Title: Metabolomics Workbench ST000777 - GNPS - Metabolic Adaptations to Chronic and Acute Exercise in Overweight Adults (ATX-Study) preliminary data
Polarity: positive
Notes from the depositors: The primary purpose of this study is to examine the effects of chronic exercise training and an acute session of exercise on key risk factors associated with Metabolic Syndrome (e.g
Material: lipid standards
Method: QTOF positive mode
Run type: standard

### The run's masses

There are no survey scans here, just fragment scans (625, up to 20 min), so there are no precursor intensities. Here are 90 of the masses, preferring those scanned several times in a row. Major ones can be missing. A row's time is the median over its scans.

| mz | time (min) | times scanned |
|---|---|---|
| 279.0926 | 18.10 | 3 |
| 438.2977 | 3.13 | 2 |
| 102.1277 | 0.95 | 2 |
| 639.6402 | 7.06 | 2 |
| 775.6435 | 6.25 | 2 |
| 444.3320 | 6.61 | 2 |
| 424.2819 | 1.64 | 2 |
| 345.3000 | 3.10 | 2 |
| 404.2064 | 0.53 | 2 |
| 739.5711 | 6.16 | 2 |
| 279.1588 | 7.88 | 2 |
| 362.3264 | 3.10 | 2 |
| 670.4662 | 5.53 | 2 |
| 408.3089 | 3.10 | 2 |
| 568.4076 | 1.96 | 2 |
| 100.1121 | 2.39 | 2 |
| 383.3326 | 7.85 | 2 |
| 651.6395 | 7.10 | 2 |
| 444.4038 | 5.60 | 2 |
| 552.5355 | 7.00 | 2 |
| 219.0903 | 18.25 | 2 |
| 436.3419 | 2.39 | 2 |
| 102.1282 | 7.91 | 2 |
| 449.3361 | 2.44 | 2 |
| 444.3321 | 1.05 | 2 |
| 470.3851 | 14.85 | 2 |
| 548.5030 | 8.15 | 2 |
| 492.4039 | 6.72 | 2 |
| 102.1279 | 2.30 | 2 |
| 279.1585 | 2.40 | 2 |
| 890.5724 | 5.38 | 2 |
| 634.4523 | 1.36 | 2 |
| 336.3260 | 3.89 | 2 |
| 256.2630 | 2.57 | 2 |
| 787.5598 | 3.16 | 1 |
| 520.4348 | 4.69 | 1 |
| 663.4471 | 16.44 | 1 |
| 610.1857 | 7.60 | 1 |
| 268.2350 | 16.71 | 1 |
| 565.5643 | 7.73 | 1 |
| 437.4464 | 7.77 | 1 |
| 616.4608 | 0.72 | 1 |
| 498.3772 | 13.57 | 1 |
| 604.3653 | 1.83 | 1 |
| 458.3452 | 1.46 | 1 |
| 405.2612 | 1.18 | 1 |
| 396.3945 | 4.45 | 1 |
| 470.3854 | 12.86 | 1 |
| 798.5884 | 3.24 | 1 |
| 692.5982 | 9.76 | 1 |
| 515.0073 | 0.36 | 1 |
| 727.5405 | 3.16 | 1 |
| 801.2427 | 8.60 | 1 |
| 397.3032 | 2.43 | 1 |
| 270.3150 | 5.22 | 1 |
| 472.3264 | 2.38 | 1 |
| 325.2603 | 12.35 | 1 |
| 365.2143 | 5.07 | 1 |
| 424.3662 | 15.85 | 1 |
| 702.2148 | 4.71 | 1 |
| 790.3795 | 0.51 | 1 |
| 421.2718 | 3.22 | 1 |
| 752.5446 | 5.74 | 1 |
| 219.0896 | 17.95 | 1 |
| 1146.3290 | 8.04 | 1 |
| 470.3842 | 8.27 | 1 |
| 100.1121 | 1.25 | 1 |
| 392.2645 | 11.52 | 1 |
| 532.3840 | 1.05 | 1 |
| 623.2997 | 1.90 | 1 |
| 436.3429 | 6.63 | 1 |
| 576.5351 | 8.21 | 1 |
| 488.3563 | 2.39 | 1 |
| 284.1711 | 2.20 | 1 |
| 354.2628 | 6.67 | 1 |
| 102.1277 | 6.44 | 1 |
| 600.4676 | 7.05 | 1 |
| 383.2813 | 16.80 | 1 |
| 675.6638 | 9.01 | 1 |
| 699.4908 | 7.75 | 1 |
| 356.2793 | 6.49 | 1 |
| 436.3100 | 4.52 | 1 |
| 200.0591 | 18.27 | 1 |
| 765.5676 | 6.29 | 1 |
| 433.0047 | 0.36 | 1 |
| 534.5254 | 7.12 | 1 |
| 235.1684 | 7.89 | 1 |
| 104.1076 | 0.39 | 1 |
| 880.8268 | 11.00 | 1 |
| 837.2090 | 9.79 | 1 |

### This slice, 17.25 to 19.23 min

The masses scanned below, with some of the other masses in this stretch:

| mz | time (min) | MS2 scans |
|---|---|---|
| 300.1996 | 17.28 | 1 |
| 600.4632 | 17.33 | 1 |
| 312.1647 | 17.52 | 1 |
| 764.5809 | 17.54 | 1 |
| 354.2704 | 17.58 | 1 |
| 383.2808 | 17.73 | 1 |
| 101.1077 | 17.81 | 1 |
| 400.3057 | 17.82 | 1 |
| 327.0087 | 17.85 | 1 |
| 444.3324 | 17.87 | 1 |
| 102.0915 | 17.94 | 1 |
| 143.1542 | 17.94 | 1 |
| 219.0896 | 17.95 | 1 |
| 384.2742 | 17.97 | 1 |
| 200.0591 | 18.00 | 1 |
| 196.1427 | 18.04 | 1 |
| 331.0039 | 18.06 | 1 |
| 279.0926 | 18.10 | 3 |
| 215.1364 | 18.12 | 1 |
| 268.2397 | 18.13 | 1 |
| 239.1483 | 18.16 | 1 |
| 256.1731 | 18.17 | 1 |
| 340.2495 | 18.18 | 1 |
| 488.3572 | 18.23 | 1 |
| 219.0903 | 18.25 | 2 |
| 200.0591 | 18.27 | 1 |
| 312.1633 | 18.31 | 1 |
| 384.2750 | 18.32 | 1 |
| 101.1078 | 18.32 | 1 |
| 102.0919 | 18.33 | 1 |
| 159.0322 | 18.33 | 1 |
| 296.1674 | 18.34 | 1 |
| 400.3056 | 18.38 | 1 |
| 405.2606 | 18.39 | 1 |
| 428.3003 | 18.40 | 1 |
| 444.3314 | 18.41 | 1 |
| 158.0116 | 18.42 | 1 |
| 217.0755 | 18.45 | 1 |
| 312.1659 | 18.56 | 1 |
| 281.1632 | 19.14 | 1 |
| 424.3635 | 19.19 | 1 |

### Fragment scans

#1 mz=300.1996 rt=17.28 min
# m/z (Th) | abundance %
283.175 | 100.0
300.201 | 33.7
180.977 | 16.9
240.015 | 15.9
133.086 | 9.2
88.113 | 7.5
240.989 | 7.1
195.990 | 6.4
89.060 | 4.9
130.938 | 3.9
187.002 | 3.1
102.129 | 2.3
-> Likely Hexaethylene glycol, OCCOCCOCCOCCOCCOCCO or a close isomer (C12H26O7, [M+NH4]+). Estimated probability 0.77. Class: Organooxygen compounds.
Structure candidates for C12H26O7 [M+NH4]+, most likely first:
- Hexaethylene glycol, OCCOCCOCCOCCOCCOCCO (0.45)
- not listed (0.55)
Peaks:
- 89.060 C4H9O2+
- 133.086 C6H13O3+
- 283.175 C12H27O7+ (NH3 lost)
- 300.201 C12H30NO7+ (precursor)

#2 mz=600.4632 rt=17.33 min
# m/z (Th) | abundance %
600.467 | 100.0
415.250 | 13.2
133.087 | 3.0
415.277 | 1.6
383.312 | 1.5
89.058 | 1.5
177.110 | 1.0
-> Best ion formula, uncertain: C30H66NO10+. This scan alone may not settle the call.

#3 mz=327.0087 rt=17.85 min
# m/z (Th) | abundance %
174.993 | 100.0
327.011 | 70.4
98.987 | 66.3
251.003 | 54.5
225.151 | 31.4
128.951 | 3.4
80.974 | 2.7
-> Best ion formula, uncertain: C9H19Cl3O4P+. This scan alone may not settle the call.

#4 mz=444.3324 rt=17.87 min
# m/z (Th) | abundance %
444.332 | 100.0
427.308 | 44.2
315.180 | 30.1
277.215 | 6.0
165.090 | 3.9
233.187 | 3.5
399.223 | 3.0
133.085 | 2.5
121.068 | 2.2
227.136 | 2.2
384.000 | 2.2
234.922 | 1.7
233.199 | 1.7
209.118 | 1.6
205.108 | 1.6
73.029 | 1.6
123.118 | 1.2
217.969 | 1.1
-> [M+NH4]+ of C24H42O6; a weak lead is CC(C)(C)CC(C)(C)c1ccc(OCCOCCOCCOCCOCCO)cc1 or something close to it. Estimated probability 0.52. Class: Benzene and substituted derivatives.
Structure candidates for C24H42O6 [M+NH4]+, most likely first:
- CC(C)(C)CC(C)(C)c1ccc(OCCOCCOCCOCCOCCO)cc1 (0.44)
- not listed (0.56)
Peaks:
- 315.180 C16H27O6+ (C8H19N lost)
- 427.308 C24H43O6+ (NH3 lost)
- 444.332 C24H46NO6+ (precursor)

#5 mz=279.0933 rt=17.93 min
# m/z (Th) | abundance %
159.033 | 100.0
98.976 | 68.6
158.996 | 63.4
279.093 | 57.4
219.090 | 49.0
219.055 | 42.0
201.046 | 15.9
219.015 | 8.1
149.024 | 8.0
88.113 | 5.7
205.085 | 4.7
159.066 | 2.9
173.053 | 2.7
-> Reads as metal adduct ion. Estimated probability 0.62.

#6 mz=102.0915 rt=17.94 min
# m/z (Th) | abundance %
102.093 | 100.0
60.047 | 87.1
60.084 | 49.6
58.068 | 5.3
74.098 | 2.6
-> Best ion formula, uncertain: C5H12NO+.

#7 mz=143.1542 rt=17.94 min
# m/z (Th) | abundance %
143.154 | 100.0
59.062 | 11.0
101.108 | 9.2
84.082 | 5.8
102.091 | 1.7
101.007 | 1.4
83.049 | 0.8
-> C8H19N2+; most likely C8H18N2 as [M+H]+. No structure assigned.

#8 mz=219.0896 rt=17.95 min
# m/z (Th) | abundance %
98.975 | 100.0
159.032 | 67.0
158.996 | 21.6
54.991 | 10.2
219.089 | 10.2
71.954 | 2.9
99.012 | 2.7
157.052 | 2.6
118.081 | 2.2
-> Reads as metal adduct ion. Estimated probability 0.71.

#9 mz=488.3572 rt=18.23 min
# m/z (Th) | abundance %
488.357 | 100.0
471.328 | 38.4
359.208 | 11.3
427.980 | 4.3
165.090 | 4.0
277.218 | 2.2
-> Best ion formula, uncertain: C26H50NO7+. This scan alone may not settle the call.

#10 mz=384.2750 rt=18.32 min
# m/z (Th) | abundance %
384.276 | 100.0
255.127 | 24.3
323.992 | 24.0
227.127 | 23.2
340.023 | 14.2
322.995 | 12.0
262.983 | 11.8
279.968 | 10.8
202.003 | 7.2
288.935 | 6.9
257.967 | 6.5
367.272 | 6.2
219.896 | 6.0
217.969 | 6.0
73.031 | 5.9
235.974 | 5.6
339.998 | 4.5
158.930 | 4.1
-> Best ion formula, uncertain: C21H38NO5+. This scan alone may not settle the call.

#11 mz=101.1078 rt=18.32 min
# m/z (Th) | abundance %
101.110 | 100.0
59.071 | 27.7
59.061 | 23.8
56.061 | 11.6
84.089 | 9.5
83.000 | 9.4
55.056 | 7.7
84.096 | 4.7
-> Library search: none. No confident formula. Mass differences fit C3H6 to 59.061. Low-mass fragments fit 59.061 C2H7N2+.

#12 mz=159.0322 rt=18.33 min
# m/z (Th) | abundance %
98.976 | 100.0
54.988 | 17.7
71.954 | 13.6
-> Reads as inorganic or metal-containing ion. Estimated probability 0.80.

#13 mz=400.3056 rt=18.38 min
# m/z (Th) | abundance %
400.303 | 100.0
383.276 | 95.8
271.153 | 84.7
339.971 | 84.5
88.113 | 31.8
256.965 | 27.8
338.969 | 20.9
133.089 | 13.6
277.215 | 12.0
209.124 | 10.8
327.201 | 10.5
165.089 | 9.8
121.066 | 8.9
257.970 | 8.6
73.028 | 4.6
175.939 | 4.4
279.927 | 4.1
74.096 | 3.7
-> Best ion formula, uncertain: C22H42NO5+.

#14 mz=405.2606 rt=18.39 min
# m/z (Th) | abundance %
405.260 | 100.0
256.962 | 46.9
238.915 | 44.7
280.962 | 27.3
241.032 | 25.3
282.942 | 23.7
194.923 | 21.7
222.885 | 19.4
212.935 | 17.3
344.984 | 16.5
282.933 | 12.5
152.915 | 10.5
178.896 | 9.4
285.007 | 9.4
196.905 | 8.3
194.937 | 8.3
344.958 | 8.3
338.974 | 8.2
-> The ion is C22H38NaO5+. Another ion of the same compound would help confirm this. Much of the strong signal is not assigned to this ion.

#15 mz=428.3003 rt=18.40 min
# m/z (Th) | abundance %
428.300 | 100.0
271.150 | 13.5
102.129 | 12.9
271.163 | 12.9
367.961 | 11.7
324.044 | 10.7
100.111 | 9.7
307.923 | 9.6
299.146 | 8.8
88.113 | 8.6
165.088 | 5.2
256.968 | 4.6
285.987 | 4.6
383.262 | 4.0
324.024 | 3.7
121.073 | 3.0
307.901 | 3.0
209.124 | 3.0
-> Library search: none. No confident formula. Low-mass fragments fit 102.129 C6H16N+, 100.111 C6H14N+, 88.113 C5H14N+.

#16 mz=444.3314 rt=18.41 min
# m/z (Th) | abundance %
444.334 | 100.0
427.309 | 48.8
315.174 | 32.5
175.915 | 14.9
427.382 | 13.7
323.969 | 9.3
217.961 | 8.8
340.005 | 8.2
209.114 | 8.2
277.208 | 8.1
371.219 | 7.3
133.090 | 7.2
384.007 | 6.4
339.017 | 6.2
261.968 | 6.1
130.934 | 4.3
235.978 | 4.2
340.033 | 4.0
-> The ion is C24H46NO6+. This scan alone may not settle the call.

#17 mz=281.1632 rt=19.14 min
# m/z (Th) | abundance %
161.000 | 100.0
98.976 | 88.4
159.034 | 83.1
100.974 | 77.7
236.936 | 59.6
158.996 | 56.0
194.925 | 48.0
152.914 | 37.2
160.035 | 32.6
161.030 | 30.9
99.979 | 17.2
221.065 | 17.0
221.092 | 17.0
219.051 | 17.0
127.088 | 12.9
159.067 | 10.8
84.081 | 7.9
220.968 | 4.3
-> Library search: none. No confident formula. Low-mass fragments fit 127.088 C6H11N2O+, 84.081 C5H10N+.

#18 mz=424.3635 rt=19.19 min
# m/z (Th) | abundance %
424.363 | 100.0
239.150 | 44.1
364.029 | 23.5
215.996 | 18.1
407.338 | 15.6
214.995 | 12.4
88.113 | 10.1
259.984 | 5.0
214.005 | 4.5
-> Best ion formula, uncertain: C22H50NO6+. Estimated probability 0.63.
Peaks:
- 239.150 C10H23O6+ (C12H27N lost)
- 407.338 C22H47O6+ (NH3 lost)
- 424.363 C22H50NO6+ (precursor)

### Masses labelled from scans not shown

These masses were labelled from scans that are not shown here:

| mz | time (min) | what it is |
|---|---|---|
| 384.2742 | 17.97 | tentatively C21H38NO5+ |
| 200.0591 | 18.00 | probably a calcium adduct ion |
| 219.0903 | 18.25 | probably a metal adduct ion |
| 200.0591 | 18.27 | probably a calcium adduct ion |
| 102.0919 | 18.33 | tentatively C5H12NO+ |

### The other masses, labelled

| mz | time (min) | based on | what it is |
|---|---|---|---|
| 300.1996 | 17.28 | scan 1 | likely Hexaethylene glycol or an isomer, C12H26O7 [M+NH4]+, usually a lab contaminant |
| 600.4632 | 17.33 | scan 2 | tentatively C30H66NO10+ |
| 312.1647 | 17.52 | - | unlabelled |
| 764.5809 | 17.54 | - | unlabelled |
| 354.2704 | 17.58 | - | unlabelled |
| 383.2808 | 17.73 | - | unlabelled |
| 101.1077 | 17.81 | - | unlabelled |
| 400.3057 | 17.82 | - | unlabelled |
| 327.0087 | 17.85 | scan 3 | tentatively C9H19Cl3O4P+ |
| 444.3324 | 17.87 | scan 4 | tentatively CC(C)(C)CC(C)(C)c1ccc(OCCOCCOCCOCCOCCO)cc1 or an isomer, C24H42O6 [M+NH4]+, usually a lab contaminant |
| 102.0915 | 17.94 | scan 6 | tentatively C5H12NO+ |
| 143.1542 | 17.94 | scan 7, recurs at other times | probably C8H18N2 [M+H]+ (perhaps background, or a peak's tail) |
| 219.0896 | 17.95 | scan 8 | probably a metal adduct ion |
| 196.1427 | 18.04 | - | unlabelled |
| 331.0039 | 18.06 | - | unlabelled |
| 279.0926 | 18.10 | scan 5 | probably a metal adduct ion |
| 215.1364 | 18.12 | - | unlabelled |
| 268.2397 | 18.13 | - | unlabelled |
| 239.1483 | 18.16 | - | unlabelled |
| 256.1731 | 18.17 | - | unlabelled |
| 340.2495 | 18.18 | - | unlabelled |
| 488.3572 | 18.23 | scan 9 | tentatively C26H50NO7+ |
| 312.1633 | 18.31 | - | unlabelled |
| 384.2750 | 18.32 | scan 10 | tentatively C21H38NO5+ |
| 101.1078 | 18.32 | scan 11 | unlabelled |
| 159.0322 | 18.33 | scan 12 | probably an inorganic or metal-containing ion |
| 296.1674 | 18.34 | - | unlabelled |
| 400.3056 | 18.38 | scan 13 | tentatively C22H42NO5+ |
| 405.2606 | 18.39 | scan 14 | probably C22H38NaO5+ (the spectrum may be mixed) |
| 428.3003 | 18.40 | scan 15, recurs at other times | unlabelled (perhaps background, or a peak's tail) |
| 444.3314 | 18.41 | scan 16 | probably C24H46NO6+ |
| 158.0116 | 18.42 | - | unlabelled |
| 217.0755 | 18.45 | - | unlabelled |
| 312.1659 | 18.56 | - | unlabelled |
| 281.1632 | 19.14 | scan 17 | unlabelled |
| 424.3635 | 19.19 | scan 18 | tentatively C22H50NO6+ |